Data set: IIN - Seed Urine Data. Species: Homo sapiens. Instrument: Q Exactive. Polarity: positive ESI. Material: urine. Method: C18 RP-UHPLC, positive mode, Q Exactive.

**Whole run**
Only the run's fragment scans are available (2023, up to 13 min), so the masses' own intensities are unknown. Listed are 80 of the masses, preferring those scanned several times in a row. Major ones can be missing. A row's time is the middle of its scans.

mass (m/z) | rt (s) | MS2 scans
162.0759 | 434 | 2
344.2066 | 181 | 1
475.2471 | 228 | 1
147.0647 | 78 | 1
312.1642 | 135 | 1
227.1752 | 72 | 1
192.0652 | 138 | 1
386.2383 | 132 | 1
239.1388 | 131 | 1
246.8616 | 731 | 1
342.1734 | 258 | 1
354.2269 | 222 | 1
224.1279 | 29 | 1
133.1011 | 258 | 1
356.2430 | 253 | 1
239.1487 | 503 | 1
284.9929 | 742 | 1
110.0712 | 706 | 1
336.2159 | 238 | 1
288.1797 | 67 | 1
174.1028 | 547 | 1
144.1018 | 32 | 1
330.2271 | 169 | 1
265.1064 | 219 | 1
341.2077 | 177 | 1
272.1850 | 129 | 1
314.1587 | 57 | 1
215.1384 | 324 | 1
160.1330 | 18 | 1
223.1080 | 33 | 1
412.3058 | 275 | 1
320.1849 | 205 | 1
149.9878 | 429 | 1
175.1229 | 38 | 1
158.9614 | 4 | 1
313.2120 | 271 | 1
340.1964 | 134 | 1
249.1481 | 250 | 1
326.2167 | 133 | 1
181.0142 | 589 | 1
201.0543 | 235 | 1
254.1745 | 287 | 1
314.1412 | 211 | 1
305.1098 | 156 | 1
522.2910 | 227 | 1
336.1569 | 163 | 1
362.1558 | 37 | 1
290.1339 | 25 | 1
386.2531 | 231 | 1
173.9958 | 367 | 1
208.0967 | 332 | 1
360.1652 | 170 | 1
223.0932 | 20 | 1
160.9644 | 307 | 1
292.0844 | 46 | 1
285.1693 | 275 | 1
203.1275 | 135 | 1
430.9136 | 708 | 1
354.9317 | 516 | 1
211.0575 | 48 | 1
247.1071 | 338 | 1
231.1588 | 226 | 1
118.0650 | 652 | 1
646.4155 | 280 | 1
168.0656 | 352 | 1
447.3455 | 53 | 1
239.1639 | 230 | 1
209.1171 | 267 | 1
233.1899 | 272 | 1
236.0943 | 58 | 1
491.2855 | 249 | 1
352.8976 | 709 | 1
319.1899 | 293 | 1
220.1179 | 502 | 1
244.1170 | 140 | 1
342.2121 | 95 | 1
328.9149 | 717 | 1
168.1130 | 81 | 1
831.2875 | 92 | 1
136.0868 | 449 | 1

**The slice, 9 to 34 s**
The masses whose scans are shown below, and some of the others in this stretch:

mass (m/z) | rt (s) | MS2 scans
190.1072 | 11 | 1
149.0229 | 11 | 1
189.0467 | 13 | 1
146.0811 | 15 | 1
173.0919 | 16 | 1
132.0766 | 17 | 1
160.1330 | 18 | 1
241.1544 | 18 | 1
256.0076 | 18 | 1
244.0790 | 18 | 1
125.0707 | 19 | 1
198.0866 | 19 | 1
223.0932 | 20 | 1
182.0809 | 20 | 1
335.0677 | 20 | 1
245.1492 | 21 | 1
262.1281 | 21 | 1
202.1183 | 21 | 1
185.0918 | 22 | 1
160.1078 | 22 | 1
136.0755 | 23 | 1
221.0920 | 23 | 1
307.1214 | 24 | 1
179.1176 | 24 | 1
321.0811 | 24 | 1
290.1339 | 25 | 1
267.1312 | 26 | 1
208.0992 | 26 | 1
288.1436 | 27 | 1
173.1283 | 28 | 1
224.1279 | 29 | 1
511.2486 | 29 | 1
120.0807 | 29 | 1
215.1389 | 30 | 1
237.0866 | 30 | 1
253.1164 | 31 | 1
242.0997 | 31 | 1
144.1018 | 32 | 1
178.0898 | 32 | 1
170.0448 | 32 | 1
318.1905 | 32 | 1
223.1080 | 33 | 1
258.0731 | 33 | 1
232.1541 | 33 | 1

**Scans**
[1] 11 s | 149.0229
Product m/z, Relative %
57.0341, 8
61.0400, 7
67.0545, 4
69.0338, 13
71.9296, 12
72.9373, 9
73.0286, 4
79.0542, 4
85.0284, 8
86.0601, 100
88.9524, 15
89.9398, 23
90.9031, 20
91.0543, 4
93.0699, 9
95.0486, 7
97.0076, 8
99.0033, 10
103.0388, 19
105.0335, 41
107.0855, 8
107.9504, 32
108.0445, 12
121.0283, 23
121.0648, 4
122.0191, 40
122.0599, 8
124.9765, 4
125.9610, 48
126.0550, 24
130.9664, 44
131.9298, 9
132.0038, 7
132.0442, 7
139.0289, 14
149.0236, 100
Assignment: Best ion formula, uncertain: C8H5O3+. May be an in-source fragment.

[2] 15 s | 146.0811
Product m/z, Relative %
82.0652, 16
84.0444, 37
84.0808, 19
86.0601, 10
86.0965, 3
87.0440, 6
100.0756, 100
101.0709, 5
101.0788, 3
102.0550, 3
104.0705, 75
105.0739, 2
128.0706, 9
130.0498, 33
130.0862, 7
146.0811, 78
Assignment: Level 3: related to the [M+H]+ ion of 4-hydroxyproline, O=C(O)C1CC(O)CN1, with +CH2 (+14.0157 Da). That gives C6H11NO3 ([M+H]+). The scaffold is a hypothesis.
Fragment ions: 82.0652 C5H8N+ loss of CH2O2 + H2O; 86.0601 C4H8NO+ loss of C2H4O2; 87.0440 C4H7O2+ loss of C2H5NO; 100.0756 C5H10NO+ loss of CH2O2; 104.0705 C4H10NO2+ loss of C2H2O; 128.0706 C6H10NO2+ loss of H2O; 146.0811 precursor

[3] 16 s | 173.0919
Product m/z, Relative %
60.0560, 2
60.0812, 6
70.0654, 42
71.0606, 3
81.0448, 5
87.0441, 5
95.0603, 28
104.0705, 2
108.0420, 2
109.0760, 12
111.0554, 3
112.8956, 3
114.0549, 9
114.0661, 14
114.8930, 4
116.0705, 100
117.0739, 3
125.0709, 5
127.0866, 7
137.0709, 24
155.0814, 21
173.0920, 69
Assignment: Likely formula C7H12N2O3 ([M+H]+, ion C7H13N2O3+). Class: Carboxylic acids and derivatives.
Candidates for C7H12N2O3 [M+H]+, with the chance of each: 0.47 Glycyl-L-proline, NCC(=O)N1CCCC1C(=O)O; 0.53 something else
Fragment ions: 60.0812 C3H10N+ loss of C4H3NO3; 70.0654 C4H8N+ loss of C3H5NO3; 81.0448 C4H5N2+ loss of C3H8O3; 87.0441 C4H7O2+ loss of C3H6N2O; 95.0603 C5H7N2+ loss of C2H6O3; 109.0760 C6H9N2+ loss of CH2O2 + H2O; 114.0549 C5H8NO2+ loss of C2H5NO; 116.0705 C5H10NO2+ loss of C2H3NO; 125.0709 C6H9N2O+ loss of CH4O2; 127.0866 C6H11N2O+ loss of CH2O2; 137.0709 C7H9N2O+ loss of 2 H2O; 155.0814 C7H11N2O2+ loss of H2O; 173.0920 precursor

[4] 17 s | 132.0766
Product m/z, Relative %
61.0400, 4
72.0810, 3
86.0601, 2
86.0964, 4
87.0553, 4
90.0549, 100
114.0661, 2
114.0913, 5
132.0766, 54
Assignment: The ion is C4H10N3O2+. Class: Carboxylic acids and derivatives.
Fragment ions: 90.0549 C3H8NO2+ loss of CH2N2; 132.0766 precursor

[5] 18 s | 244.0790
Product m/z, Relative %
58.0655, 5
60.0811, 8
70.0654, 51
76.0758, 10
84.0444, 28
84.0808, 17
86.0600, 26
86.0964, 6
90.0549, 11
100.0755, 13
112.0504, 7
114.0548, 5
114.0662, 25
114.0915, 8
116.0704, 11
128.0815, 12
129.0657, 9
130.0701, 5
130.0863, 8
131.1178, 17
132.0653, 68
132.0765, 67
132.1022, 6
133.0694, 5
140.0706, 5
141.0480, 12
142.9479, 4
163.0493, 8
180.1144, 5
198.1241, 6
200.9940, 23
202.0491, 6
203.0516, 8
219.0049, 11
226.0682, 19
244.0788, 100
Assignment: Likely formula C8H15NO6 ([M+Na]+, ion C8H15NNaO6+).
Candidates for C8H15NO6 [M+Na]+, with the chance of each: 0.06 N-acetylglucosamine, CC(=O)NC1C(O)OC(CO)C(O)C1O; 0.05 N-Acetyl-D-Mannosamine, CC(=O)NC(C=O)C(O)C(O)C(O)CO; 0.89 something else
Fragment ions: 58.0655 C3H8N+ loss of C5H7NaO6; 60.0811 C3H10N+ loss of C5H5NaO6; 70.0654 C4H8N+ loss of C4H7NaO6; 76.0758 C3H10NO+ loss of C5H5NaO5; 84.0444 C4H6NO+ loss of C4H9NaO5; 84.0808 C5H10N+ loss of C3H5NaO6; 86.0600 C4H8NO+ loss of C4H7NaO5; 86.0964 C5H12N+ loss of C3H3NaO6; 90.0549 C3H8NO2+ loss of C5H7NaO4; 100.0755 C5H10NO+ loss of C3H5NaO5; 114.0548 C5H8NO2+ loss of C3H7NaO4; 114.0915 C6H12NO+ loss of C2H3NaO5; 116.0704 C5H10NO2+ loss of C3H5NaO4; 130.0863 C6H12NO2+ loss of C2H3NaO4; 132.0653 C5H10NO3+ loss of C3H5NaO3; 132.1022 C6H14NO2+ loss of C2HNaO4; 140.0706 C7H10NO2+; 203.0516 C6H12NaO6+ loss of C2H3N; 226.0682 C8H13NNaO5+ loss of H2O; 244.0788 precursor

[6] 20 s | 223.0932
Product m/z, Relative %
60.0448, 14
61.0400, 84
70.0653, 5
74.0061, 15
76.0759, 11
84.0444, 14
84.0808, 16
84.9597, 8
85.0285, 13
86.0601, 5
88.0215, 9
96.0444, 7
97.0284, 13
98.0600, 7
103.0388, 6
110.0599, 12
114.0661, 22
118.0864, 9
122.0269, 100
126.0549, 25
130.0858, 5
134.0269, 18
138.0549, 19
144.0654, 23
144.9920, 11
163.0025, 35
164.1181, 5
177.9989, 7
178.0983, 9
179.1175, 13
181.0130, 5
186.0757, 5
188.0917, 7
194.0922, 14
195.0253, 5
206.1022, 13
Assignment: The ion is C7H15N2O6+. This scan alone may not settle the call.

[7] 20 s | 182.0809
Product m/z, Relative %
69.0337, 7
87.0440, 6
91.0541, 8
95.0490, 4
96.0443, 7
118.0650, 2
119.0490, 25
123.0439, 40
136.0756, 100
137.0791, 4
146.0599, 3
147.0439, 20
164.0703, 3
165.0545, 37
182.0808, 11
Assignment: The ion is C9H12NO3+. Class: Carboxylic acids and derivatives.
Fragment ions: 69.0337 C4H5O+ loss of C5H7NO2; 87.0440 C4H7O2+ loss of C5H5NO; 91.0541 C7H7+ loss of C2H5NO3; 96.0443 C5H6NO+ loss of C4H6O2; 119.0490 C8H7O+ loss of CH5NO2; 123.0439 C7H7O2+ loss of C2H5NO; 136.0756 C8H10NO+ loss of CH2O2; 147.0439 C9H7O2+ loss of H2O + NH3; 165.0545 C9H9O3+ loss of NH3; 182.0808 precursor

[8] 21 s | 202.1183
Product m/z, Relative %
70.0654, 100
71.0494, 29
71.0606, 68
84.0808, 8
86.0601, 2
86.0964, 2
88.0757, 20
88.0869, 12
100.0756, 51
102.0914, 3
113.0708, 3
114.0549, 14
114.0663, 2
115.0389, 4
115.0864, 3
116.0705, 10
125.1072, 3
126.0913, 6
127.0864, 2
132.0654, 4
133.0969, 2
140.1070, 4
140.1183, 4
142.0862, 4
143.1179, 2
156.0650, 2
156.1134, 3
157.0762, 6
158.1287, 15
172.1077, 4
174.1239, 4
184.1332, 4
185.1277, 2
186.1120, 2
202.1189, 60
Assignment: The ion is C8H16N3O3+.
Candidates for C8H15N3O3 [M+H]+, with the chance of each: 0.26 5-(3,3'-dimethylguanidino)-2-oxopentanoate, CN=C(NC)NCCCC(=O)C(=O)O; 0.16 2-Oxo-5-(3,3-dimethylguanidine-1-yl)pentanoic acid, CN(C)C(N)=NCCCC(=O)C(=O)O; 0.58 something else
Fragment ions: 70.0654 C4H8N+ loss of C4H8N2O3; 71.0494 C4H7O+ loss of C4H9N3O2; 71.0606 C3H7N2+ loss of C5H9NO3; 84.0808 C5H10N+ loss of C3H6N2O3; 88.0757 C4H10NO+ loss of C4H6N2O2; 88.0869 C3H10N3+ loss of C5H6O3; 100.0756 C5H10NO+ loss of C3H6N2O2; 114.0549 C5H8NO2+ loss of C3H8N2O; 115.0389 C5H7O3+ loss of C3H9N3; 116.0705 C5H10NO2+ loss of C3H6N2O; 126.0913 C7H12NO+ loss of CH4N2O2; 132.0654 C5H10NO3+ loss of C3H6N2; 140.1183 C7H14N3+ loss of CH2O3; 158.1287 C7H16N3O+ loss of CO2; 172.1077 C7H14N3O2+ loss of CH2O; 202.1189 precursor

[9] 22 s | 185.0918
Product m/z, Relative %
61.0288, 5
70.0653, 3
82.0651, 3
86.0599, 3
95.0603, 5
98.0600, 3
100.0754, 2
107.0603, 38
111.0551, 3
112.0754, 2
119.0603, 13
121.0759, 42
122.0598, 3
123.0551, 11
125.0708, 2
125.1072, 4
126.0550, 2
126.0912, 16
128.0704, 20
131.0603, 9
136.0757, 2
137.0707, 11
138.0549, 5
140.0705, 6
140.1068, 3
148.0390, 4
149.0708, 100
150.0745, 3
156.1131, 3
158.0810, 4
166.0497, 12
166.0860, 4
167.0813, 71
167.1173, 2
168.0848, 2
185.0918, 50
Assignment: Likely formula C8H12N2O3 ([M+H]+, ion C8H13N2O3+).
Candidates for C8H12N2O3 [M+H]+, with the chance of each: 0.18 4-pyrazin-2-ylbutane-1,2,3-triol, OCC(O)C(O)Cc1cnccn1; 0.18 3-[3-(hydroxymethyl)pyrazin-2-yl]propane-1,2-diol, OCc1nccnc1CC(O)CO; 0.64 something else
Fragment ions: 61.0288 C2H5O2+ loss of C6H8N2O; 95.0603 C5H7N2+ loss of C3H6O3; 107.0603 C6H7N2+ loss of C2H6O3; 119.0603 C7H7N2+; 121.0759 C7H9N2+ loss of CH2O2 + H2O; 123.0551 C6H7N2O+ loss of C2H6O2; 126.0912 C7H12NO+ loss of CHNO2; 128.0704 C6H10NO2+ loss of C2H3NO; 131.0603 C8H7N2+ loss of 3 H2O; 137.0707 C7H9N2O+ loss of CH4O2; 138.0549 C7H8NO2+ loss of CH5NO; 140.0705 C7H10NO2+ loss of CH3NO; 149.0708 C8H9N2O+ loss of 2 H2O; 158.0810 C7H12NO3+ loss of HCN; 167.0813 C8H11N2O2+ loss of H2O; 185.0918 precursor

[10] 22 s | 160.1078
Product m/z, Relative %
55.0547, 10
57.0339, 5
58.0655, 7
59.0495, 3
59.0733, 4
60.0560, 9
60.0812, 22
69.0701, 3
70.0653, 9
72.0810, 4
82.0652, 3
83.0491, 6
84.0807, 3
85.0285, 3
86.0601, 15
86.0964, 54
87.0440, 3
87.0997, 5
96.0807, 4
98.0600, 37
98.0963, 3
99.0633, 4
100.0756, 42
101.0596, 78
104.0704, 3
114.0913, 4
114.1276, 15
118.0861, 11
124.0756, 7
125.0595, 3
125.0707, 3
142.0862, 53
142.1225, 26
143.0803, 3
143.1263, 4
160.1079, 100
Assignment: Likely formula C6H13N3O2 ([M+H]+, ion C6H14N3O2+).
Candidates for C6H13N3O2 [M+H]+, with the chance of each: 0.14 delta-guanidinovaleric acid, N=C(N)NCCCCC(=O)O; 0.86 something else
Fragment ions: 55.0547 C4H7+ loss of C2H7N3O2; 57.0339 C3H5O+ loss of C3H9N3O; 58.0655 C3H8N+ loss of C3H6N2O2; 60.0812 C3H10N+ loss of C3H4N2O2; 70.0653 C4H8N+ loss of C2H6N2O2; 72.0810 C4H10N+ loss of C2H4N2O2; 83.0491 C5H7O+ loss of CH7N3O; 86.0601 C4H8NO+ loss of C2H6N2O; 86.0964 C5H12N+ loss of CH2N2O2; 87.0440 C4H7O2+ loss of C2H7N3; 98.0600 C5H8NO+ loss of CH6N2O; 100.0756 C5H10NO+ loss of CH4N2O; 101.0596 C5H9O2+ loss of CH5N3; 104.0704 C4H10NO2+ loss of C2H4N2; 118.0861 C5H12NO2+ loss of CH2N2; 160.1079 precursor

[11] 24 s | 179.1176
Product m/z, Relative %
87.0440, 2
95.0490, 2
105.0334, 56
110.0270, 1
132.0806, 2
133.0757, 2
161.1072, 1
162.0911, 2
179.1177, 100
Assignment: The ion is C10H15N2O+. Class: Benzene and substituted derivatives.
Fragment ions: 105.0334 C7H5O+ loss of C3H10N2; 132.0806 C9H10N+ loss of CH5NO; 162.0911 C10H12NO+ loss of NH3; 179.1177 precursor

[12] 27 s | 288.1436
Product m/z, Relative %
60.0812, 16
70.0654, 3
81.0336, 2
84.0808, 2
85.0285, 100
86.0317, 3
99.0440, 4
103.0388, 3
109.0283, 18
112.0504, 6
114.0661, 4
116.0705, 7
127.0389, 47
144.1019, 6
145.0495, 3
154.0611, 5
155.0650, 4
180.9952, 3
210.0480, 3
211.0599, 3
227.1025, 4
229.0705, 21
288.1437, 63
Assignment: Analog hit: CAR 5:1 | [M]+ | delta +43.9898 | +CO2. Ion formula C13H22NO6+. The link is tentative.
Fragment ions: 60.0812 C3H10N+; 84.0808 C5H10N+; 85.0285 C4H5O2+; 99.0440 C5H7O2+ loss of C8H15NO4; 127.0389 C6H7O3+ loss of C7H15NO3; 144.1019 C7H14NO2+ loss of C6H8O4; 145.0495 C6H9O4+ loss of C7H13NO2; 229.0705 C10H13O6+ loss of C3H9N; 288.1437 precursor

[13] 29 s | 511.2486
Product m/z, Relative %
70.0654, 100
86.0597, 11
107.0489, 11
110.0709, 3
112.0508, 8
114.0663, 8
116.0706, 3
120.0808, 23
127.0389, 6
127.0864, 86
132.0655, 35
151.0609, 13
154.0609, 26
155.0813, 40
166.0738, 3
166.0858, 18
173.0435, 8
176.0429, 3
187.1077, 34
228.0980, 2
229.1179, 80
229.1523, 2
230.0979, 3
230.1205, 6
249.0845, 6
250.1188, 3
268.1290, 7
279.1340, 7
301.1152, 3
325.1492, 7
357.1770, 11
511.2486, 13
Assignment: Likely formula C22H34N6O8 ([M+H]+, ion C22H35N6O8+). Class: Polypeptides.
Candidates for C22H34N6O8 [M+H]+, with the chance of each: 0.11 CC(NC(=O)C1CCCN1C(=O)CN)C(=O)NCC(=O)N1CCCC1C(=O)N1CC(O)CC1C(=O)O (in silico); 0.89 something else
Fragment ions: 70.0654 C4H8N+; 86.0597 C4H8NO+; 107.0489 C7H7O+; 112.0508 C4H6N3O+; 114.0663 C4H8N3O+; 120.0808 C8H10N+; 127.0389 C6H7O3+; 127.0864 C6H11N2O+; 132.0655 C5H10NO3+; 154.0609 C6H8N3O2+; 155.0813 C7H11N2O2+; 166.0858 C9H12NO2+; 173.0435 C7H9O5+; 187.1077 C8H15N2O3+; 229.1179 C10H17N2O4+; 268.1290 C12H18N3O4+; 325.1492 C14H21N4O5+ loss of C8H14N2O3; 357.1770 C15H25N4O6+ loss of C7H10N2O2; 511.2486 precursor

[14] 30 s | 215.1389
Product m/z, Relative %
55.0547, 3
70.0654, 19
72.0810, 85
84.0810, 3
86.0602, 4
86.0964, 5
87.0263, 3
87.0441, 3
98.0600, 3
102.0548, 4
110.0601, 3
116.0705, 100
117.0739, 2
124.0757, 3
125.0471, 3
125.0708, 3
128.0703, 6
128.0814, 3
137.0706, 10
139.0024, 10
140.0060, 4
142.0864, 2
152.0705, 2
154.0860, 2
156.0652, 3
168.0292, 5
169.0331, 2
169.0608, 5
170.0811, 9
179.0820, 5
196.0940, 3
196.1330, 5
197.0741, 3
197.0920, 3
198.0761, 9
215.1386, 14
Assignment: C10H18N2O3, [M+H]+: Valylproline or an isomer (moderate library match). CC(C)C(N)C(=O)N1CCCC1C(=O)O. Class: Organic acids and derivatives > Carboxylic acids and derivatives.
Fragment ions: 55.0547 C4H7+ loss of C6H12N2O3; 70.0654 C4H8N+ loss of C6H11NO3; 72.0810 C4H10N+ loss of C6H9NO3; 84.0810 C5H10N+ loss of C5H9NO3; 86.0964 C5H12N+ loss of C5H7NO3; 116.0705 C5H10NO2+ loss of C5H9NO; 125.0708 C6H9N2O+ loss of C4H10O2; 152.0705 C8H10NO2+; 170.0811 C8H12NO3+ loss of C2H7N; 215.1386 precursor

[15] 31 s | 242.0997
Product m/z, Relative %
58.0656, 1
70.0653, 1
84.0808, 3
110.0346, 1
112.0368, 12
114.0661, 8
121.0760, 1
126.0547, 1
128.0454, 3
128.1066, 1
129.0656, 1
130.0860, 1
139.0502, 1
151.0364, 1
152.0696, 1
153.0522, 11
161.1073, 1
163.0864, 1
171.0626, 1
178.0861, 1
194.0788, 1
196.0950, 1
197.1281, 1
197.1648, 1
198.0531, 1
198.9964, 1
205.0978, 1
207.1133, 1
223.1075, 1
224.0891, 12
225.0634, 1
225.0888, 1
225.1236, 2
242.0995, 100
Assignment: Likely formula C9H17NO5 ([M+Na]+, ion C9H17NNaO5+).
Candidates for C9H17NO5 [M+Na]+, with the chance of each: 0.23 pantothenic acid, CC(C)(CO)C(O)C(=O)NCCC(=O)O; 0.77 something else
Fragment ions: 58.0656 C3H8N+ loss of C6H9NaO5; 70.0653 C4H8N+ loss of C5H9NaO5; 84.0808 C5H10N+ loss of C4H7NaO5; 112.0368 C3H7NNaO2+ loss of C6H10O3; 126.0547 C6H8NO2+; 128.1066 C7H14NO+ loss of C2H3NaO4; 130.0860 C6H12NO2+ loss of C3H5NaO3; 151.0364 C6H8NaO3+ loss of C3H9NO2; 152.0696 C8H10NO2+; 153.0522 C6H10NaO3+ loss of C3H7NO2; 171.0626 C6H12NaO4+ loss of C3H5NO; 194.0788 C8H13NNaO3+ loss of CH4O2; 196.0950 C8H15NNaO3+ loss of CH2O2; 224.0891 C9H15NNaO4+ loss of H2O; 242.0995 precursor

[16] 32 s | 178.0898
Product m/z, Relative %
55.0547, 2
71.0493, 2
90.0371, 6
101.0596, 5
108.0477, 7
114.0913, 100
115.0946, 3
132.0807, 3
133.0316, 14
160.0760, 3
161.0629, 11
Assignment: Likely formula C7H15NO2S ([M+H]+, ion C7H16NO2S+).
Fragment ions: 90.0371 C3H8NS+ loss of C4H8O2; 101.0596 C5H9O2+ loss of C2H7NS; 108.0477 C3H10NOS+ loss of C4H6O; 114.0913 C6H12NO+ loss of CH4OS; 133.0316 C5H9O2S+ loss of C2H7N; 161.0629 C7H13O2S+ loss of NH3

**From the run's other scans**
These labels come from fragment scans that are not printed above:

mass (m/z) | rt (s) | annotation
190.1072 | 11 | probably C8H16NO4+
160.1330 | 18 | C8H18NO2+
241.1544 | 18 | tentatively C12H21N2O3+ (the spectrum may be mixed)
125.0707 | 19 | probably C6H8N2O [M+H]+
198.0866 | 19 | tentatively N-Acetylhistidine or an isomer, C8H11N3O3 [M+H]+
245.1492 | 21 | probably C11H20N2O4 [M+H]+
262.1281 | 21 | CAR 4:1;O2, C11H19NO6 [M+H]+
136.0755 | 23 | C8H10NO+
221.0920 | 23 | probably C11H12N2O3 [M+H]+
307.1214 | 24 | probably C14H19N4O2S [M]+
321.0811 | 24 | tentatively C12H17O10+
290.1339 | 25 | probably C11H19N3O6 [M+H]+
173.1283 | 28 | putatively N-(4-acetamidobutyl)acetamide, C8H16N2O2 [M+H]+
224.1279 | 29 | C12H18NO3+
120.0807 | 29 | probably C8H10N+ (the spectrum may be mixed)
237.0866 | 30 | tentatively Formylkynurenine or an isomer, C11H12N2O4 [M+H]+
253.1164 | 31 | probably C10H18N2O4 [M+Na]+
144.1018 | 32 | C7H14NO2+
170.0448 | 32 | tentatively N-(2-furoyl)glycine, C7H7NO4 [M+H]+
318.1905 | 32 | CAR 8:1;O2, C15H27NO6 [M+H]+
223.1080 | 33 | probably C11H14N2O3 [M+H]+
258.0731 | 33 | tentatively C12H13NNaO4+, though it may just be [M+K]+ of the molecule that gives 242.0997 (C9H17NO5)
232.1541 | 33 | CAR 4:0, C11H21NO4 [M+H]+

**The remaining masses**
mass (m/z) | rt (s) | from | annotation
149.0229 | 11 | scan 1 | tentatively C8H5O3+
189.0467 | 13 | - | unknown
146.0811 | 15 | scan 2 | probably C6H11NO3 [M+H]+
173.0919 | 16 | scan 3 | probably C7H12N2O3 [M+H]+
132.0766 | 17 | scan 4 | C4H10N3O2+
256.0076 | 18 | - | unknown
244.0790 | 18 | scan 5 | probably C8H15NO6 [M+Na]+
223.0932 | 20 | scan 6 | probably C7H15N2O6+
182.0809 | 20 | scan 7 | C9H12NO3+
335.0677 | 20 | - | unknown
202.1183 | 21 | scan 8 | C8H16N3O3+
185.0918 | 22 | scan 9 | probably C8H12N2O3 [M+H]+
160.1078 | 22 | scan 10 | probably C6H13N3O2 [M+H]+
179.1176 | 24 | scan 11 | C10H15N2O+
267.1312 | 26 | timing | probably [M+Na]+ of the molecule that gives 245.1492 (C11H20N2O4)
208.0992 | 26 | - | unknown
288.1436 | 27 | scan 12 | C13H22NO6+
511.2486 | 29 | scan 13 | probably C22H34N6O8 [M+H]+
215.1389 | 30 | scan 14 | tentatively Valylproline or an isomer, C10H18N2O3 [M+H]+
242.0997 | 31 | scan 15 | probably C9H17NO5 [M+Na]+
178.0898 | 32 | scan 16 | probably C7H15NO2S [M+H]+

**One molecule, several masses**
- At 21 s, 2 masses probably come from one molecule, C11H20N2O4: 245.1492 [M+H]+ and 267.1312 [M+Na]+.